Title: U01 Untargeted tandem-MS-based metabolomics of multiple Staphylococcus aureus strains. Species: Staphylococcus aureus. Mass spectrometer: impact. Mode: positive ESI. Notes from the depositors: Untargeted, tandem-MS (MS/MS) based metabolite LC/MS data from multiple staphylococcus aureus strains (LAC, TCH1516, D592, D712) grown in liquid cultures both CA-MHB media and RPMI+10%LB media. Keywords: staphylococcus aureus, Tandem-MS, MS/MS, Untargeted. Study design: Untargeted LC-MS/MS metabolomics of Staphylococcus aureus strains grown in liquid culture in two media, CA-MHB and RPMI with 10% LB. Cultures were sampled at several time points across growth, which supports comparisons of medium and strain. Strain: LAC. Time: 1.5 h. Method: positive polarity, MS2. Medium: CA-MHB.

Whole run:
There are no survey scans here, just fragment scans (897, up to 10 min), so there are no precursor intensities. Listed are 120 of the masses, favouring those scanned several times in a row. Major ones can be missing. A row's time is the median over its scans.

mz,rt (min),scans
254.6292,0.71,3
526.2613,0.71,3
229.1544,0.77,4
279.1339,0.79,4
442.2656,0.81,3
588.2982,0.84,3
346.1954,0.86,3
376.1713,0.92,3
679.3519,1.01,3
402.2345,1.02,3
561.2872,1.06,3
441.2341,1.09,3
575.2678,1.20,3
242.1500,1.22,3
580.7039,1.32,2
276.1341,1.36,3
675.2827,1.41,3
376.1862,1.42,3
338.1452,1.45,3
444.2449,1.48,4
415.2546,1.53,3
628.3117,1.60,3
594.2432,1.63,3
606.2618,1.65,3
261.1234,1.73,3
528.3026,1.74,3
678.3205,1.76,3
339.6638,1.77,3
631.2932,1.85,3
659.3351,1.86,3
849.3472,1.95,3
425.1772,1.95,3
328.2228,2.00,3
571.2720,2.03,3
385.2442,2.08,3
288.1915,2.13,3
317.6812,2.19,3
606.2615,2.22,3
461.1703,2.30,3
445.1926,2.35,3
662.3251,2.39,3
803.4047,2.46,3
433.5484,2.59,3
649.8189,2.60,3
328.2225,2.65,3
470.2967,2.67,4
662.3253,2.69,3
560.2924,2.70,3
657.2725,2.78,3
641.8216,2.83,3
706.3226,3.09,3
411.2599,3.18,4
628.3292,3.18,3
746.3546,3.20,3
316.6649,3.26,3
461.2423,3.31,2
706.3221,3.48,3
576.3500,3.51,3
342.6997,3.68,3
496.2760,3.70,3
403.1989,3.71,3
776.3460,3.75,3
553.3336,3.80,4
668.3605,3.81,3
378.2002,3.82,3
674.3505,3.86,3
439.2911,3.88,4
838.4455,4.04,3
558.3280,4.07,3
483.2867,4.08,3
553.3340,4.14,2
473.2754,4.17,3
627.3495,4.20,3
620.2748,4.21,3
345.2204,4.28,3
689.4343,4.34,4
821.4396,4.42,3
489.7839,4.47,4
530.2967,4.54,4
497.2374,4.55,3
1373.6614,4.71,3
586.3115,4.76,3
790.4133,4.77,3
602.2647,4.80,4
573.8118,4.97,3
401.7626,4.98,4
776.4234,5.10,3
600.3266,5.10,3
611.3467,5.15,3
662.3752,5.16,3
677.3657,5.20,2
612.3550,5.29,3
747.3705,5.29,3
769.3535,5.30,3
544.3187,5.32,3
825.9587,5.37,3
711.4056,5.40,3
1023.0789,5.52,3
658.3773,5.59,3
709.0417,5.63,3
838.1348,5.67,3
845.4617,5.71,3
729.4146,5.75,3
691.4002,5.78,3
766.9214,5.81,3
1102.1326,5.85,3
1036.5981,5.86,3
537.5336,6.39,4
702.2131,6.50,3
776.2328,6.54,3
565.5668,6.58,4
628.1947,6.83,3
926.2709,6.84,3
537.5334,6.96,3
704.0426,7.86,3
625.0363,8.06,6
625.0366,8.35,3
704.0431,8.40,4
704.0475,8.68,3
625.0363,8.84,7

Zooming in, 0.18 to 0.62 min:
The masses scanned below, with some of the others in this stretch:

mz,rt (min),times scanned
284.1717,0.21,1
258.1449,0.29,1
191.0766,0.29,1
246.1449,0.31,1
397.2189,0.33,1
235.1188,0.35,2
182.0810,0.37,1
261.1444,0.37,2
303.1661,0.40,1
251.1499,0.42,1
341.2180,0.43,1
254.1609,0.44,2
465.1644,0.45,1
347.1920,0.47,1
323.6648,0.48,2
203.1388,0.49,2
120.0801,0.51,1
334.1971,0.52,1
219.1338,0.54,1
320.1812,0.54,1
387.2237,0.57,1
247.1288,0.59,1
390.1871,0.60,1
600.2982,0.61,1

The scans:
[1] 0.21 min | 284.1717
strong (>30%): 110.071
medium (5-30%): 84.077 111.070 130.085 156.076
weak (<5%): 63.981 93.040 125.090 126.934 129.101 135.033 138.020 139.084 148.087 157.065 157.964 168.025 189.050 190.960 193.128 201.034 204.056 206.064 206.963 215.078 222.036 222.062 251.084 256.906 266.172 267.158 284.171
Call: Best ion formula, uncertain: C12H22N5O3+. Class: Carboxylic acids and derivatives.
Structure candidates for C12H21N5O3 [M+H]+, most likely first:
  Histidinyl-Lysine, NCCCCC(NC(=O)C(N)Cc1c[nH]cn1)C(=O)O 0.07
  lysylhistidine, NCCCCC(N)C(=O)NC(Cc1cnc[nH]1)C(=O)O 0.03
  none of these 0.90
Annotated peaks:
  110.071 C5H8N3+ (loss of C7H14N2O3)
  130.085 C6H12NO2+ (loss of C6H10N4O)
  156.076 C6H10N3O2+ (loss of C6H12N2O)
  284.171 C12H22N5O3+ (precursor)

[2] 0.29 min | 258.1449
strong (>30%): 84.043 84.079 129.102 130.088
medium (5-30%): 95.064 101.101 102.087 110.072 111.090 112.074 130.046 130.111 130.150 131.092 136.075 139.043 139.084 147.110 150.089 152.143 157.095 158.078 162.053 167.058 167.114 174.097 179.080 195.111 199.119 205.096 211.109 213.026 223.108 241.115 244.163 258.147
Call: Best ion formula, uncertain: C11H20N3O4+. Class: Carboxylic acids and derivatives.
Annotated peaks:
  84.043 C4H6NO+ (loss of C7H14N2O3)
  84.079 C5H10N+ (loss of C6H10N2O4)
  111.090 C6H11N2+ (loss of C5H9NO4)
  112.074 C6H10NO+ (loss of C5H10N2O3)
  129.102 C6H13N2O+ (loss of C5H7NO3)
  136.075 C8H10NO+ (loss of C3H10N2O3)
  139.084 C7H11N2O+ (loss of C4H9NO3)
  150.089 C9H12NO+ (loss of C2H8N2O3)
  152.143 C10H18N+ (loss of CH2N2O4)
  162.053 C9H8NO2+
  179.080 C9H11N2O2+
  195.111 C10H15N2O2+ (loss of CH5NO2)
  205.096 C11H13N2O2+ (loss of 2 H2O + NH3)
  241.115 C11H17N2O4+ (loss of NH3)

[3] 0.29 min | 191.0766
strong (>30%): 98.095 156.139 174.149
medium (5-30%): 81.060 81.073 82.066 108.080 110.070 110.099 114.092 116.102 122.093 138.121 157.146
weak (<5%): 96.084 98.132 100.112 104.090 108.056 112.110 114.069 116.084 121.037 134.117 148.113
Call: By mass alone: 98.095 C6H12N+. No formula scored well. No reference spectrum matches.

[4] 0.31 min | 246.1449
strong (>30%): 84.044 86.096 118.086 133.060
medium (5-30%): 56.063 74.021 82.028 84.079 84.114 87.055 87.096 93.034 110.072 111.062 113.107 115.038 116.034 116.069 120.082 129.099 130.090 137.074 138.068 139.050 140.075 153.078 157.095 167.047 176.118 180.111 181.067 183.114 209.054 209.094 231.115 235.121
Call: C10H20N3O4+; most likely C10H19N3O4 as [M+H]+. No structure assigned. Class: Carboxylic acids and derivatives. This scan alone may not settle the call.
Structure candidates for C10H19N3O4 [M+H]+, most likely first:
  Ile-Asn, CCC(C)C(N)C(=O)NC(CC(N)=O)C(=O)O 0.14
  leucylasparagine, CC(C)CC(N)C(=O)NC(CC(N)=O)C(=O)O 0.07
  none of these 0.79
Annotated peaks:
  82.028 C4H4NO+ (loss of C6H16N2O3)
  84.044 C4H6NO+ (loss of C6H14N2O3)
  84.079 C5H10N+ (loss of C5H10N2O4)
  86.096 C5H12N+ (loss of C5H8N2O4)
  87.055 C3H7N2O+ (loss of C7H13NO3)
  93.034 C6H5O+
  113.107 C6H13N2+ (loss of C4H7NO4)
  115.038 C5H7O3+ (loss of C5H13N3O)
  116.034 C4H6NO3+ (loss of C6H14N2O)
  116.069 C5H10NO2+ (loss of C5H10N2O2)
  118.086 C5H12NO2+ (loss of C5H8N2O2)
  133.060 C4H9N2O3+ (loss of C6H11NO)
  157.095 C7H13N2O2+ (loss of C3H7NO2)
  180.111 C9H14N3O+

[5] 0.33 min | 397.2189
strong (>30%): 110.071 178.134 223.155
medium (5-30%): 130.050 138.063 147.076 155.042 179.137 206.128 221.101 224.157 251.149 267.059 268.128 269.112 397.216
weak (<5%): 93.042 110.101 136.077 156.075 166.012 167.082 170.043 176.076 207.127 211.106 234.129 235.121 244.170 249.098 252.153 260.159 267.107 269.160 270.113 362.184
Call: Tentatively CC(C)CC(NC(=O)C(N)Cc1cnc[nH]1)C(=O)NC(CCC(N)=O)C(=O)O or a related isomer (C17H28N6O5, [M+H]+). Class: Polypeptides.
Annotated peaks:
  110.071 C5H8N3+
  130.050 C5H8NO3+
  147.076 C5H11N2O3+
  167.082 C8H11N2O2+
  178.134 C10H16N3+
  206.128 C11H16N3O+ (loss of C6H13N3O4)
  221.101 C10H13N4O2+ (loss of C7H16N2O3)
  223.155 C11H19N4O+ (loss of C6H10N2O4)
  249.098 C11H13N4O3+ (loss of C6H16N2O2)
  251.149 C12H19N4O2+ (loss of C5H10N2O3)
  268.128 C12H18N3O4+ (loss of C5H11N3O)
  269.112 C12H17N2O5+ (loss of C5H12N4)
  397.216 C17H29N6O5+ (precursor)

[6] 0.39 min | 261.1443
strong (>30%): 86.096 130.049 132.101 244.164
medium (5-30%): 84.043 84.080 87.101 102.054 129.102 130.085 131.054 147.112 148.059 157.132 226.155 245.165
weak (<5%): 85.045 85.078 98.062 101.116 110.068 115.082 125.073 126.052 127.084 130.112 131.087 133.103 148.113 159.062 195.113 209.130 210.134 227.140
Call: C11H21N2O5+; most likely C11H20N2O5 as [M+H]+. No structure assigned. Class: Carboxylic acids and derivatives.
Structure candidates for C11H20N2O5 [M+H]+, most likely first:
  Leu-Glu, CC(C)CC(N)C(=O)NC(CCC(=O)O)C(=O)O 0.07
  Isoleucylglutamate, CCC(C)C(N)C(=O)NC(CCC(=O)O)C(=O)O 0.04
  none of these 0.89
Annotated peaks:
  84.043 C4H6NO+ (loss of C7H15NO4)
  84.080 C5H10N+ (loss of C6H11NO5)
  86.096 C5H12N+ (loss of C6H9NO5)
  102.054 C4H8NO2+ (loss of C7H13NO3)
  129.102 C6H13N2O+ (loss of C5H8O4)
  130.049 C5H8NO3+ (loss of C6H13NO2)
  130.085 C6H12NO2+ (loss of C5H9NO3)
  132.101 C6H14NO2+ (loss of C5H7NO3)
  147.112 C6H15N2O2+ (loss of C5H6O3)
  148.059 C5H10NO4+ (loss of C6H11NO)
  157.132 C8H17N2O+ (loss of C3H4O4)

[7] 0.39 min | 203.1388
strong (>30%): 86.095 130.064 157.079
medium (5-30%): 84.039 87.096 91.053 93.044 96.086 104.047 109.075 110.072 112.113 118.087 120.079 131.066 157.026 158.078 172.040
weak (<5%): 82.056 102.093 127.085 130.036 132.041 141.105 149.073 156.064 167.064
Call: Best ion formula, uncertain: C9H19N2O3+. This scan alone may not settle the call. Much of the strong signal is not assigned to this ion.

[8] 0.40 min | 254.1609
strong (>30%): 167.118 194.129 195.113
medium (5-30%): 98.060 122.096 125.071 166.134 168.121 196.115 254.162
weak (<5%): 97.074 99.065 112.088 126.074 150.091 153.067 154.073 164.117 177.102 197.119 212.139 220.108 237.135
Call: The ion is C11H20N5O2+. Class: Carboxylic acids and derivatives.
Annotated peaks:
  98.060 C5H8NO+ (loss of C6H12N4O)
  122.096 C8H12N+ (loss of C3H8N4O2)
  125.071 C6H9N2O+ (loss of C5H11N3O)
  166.134 C9H16N3+ (loss of C2H4N2O2)
  167.118 C9H15N2O+ (loss of C2H5N3O)
  194.129 C10H16N3O+ (loss of CH4N2O)
  195.113 C10H15N2O2+ (loss of CH5N3)
  254.162 C11H20N5O2+ (precursor)

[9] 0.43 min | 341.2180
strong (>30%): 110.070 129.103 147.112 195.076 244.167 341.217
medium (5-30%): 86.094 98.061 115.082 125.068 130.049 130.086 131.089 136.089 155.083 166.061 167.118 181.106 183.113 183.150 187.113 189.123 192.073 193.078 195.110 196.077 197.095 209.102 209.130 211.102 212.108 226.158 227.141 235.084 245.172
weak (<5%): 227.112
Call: [M+H]+ of C16H28N4O4; probably prolylprolyllysine, NCCCCC(NC(=O)C1CCCN1C(=O)C1CCCN1)C(=O)O or a near isomer.
Structure candidates for C16H28N4O4 [M+H]+, most likely first:
  prolylprolyllysine, NCCCCC(NC(=O)C1CCCN1C(=O)C1CCCN1)C(=O)O 0.25
  none of these 0.75
Annotated peaks:
  110.070 C5H8N3+
  130.049 C5H8NO3+
  130.086 C6H12NO2+
  147.112 C6H15N2O2+ (loss of C10H14N2O2)
  166.061 C7H8N3O2+ (loss of C9H21NO2)
  167.118 C9H15N2O+ (loss of C7H14N2O3)
  181.106 C8H13N4O+ (loss of C8H16O3)
  183.113 C9H15N2O2+ (loss of C7H14N2O2)
  189.123 C8H17N2O3+ (loss of C8H12N2O)
  195.076 C9H11N2O3+ (loss of C7H18N2O)
  195.110 C10H15N2O2+ (loss of C6H14N2O2)
  197.095 C14H13O+
  209.102 C9H13N4O2+ (loss of C7H16O2)
  227.112 C9H15N4O3+ (loss of C7H14O)
  341.217 C16H29N4O4+ (precursor)

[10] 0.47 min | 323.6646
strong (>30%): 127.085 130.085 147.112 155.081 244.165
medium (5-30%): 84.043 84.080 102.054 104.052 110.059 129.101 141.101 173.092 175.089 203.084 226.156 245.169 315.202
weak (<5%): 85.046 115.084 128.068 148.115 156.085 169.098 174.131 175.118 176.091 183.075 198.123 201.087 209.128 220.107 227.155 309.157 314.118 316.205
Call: By mass alone: 102.054 C4H8NO2+, 84.080 C5H10N+. No formula scored well. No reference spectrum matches.

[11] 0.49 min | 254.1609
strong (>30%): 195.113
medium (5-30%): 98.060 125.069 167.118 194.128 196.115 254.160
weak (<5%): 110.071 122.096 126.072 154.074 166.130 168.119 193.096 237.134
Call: Tentatively Verpacamide A, NC(N)=NCCCC1NC(=O)C2CCCN2C1=O or a related isomer (C11H19N5O2, [M+H]+). Class: Carboxylic acids and derivatives.
Annotated peaks:
  98.060 C5H8NO+ (loss of C6H12N4O)
  125.069 C6H9N2O+ (loss of C5H11N3O)
  167.118 C9H15N2O+ (loss of C2H5N3O)
  194.128 C10H16N3O+ (loss of CH4N2O)
  195.113 C10H15N2O2+ (loss of CH5N3)
  254.160 C11H20N5O2+ (precursor)

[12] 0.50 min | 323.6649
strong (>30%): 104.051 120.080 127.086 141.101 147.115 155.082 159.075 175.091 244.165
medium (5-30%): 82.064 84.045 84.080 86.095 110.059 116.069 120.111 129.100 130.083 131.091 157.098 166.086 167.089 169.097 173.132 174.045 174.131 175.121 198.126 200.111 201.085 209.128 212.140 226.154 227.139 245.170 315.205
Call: By mass alone: 120.080 C8H10N+, 116.069 C5H10NO2+, 86.095 C5H12N+, 84.080 C5H10N+. Commonly read as 120.080 (phenylalanine immonium), 84.080 (lysine or pipecolate immonium), though other structures fit. No formula scored well. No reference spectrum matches.

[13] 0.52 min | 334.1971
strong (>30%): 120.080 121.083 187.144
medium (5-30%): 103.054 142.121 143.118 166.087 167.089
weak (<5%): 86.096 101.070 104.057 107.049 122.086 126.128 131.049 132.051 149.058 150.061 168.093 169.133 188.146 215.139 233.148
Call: C14H28N3O6+; most likely C14H27N3O6 as [M+H]+. No structure assigned. This scan alone may not settle the call.
Annotated peaks:
  103.054 C8H7+
  120.080 C8H10N+
  142.121 C8H16NO+ (loss of C6H12N2O5)
  187.144 C9H19N2O2+ (loss of C5H9NO4)

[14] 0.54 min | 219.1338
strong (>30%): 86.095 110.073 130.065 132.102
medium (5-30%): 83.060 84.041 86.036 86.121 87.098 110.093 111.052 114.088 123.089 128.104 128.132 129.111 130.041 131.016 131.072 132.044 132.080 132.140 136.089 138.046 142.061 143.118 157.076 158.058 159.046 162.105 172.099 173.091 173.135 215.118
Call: Best ion formula, uncertain: C9H19N2O4+. Class: Carboxylic acids and derivatives. May be an in-source fragment.
Annotated peaks:
  83.060 C4H7N2+ (loss of C5H12O4)
  86.095 C5H12N+ (loss of C4H7NO4)
  130.065 C9H8N+
  132.102 C6H14NO2+ (loss of C3H5NO2)
  143.118 C7H15N2O+ (loss of C2H4O3)
  173.091 C7H13N2O3+ (loss of C2H6O)

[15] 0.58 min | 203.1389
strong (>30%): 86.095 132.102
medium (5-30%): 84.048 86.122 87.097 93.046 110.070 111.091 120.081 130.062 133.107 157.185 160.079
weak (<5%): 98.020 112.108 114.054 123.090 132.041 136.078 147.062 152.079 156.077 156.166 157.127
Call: C9H19N2O3+; most likely C9H18N2O3 as [M+H]+. No structure assigned. Class: Carboxylic acids and derivatives. This scan alone may not settle the call.
Structure candidates for C9H18N2O3 [M+H]+, most likely first:
  H-Beta-Ala-Leu-OH, CC(C)CC(NC(=O)CCN)C(=O)O 0.13
  Ala-Ile, CCC(C)C(NC(=O)C(C)N)C(=O)O 0.13
  Ala-Leu, CC(C)CC(NC(=O)C(C)N)C(=O)O 0.12
  none of these 0.62
Annotated peaks:
  86.095 C5H12N+ (loss of C4H7NO3)
  111.091 C6H11N2+ (loss of C3H8O3)
  114.054 C5H8NO2+ (loss of C4H11NO)
  120.081 C8H10N+
  123.090 C7H11N2+

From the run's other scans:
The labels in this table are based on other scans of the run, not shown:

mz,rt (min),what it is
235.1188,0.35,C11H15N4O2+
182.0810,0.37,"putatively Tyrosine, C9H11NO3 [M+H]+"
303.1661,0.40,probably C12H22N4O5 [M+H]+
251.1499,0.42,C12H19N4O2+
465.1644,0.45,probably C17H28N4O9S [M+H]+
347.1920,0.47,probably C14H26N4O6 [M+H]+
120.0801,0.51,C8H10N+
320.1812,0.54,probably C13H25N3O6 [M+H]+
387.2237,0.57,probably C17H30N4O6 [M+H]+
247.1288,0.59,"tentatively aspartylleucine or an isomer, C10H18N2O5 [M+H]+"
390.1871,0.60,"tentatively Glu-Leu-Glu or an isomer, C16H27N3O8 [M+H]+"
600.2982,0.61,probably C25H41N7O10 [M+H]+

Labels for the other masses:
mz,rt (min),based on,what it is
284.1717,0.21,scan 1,tentatively C12H22N5O3+
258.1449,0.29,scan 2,tentatively C11H20N3O4+
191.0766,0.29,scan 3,not assigned
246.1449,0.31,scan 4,probably C10H19N3O4 [M+H]+
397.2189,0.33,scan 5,"tentatively CC(C)CC(NC(=O)C(N)Cc1cnc[nH]1)C(=O)NC(CCC(N)=O)C(=O)O or an isomer, C17H28N6O5 [M+H]+"
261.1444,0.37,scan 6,probably C11H20N2O5 [M+H]+
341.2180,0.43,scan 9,"likely prolylprolyllysine or an isomer, C16H28N4O4 [M+H]+"
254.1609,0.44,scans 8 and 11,"tentatively Verpacamide A or an isomer, C11H19N5O2 [M+H]+"
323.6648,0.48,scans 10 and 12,not assigned
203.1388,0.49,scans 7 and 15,probably C9H18N2O3 [M+H]+
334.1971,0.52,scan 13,probably C14H27N3O6 [M+H]+
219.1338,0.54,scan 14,tentatively C9H19N2O4+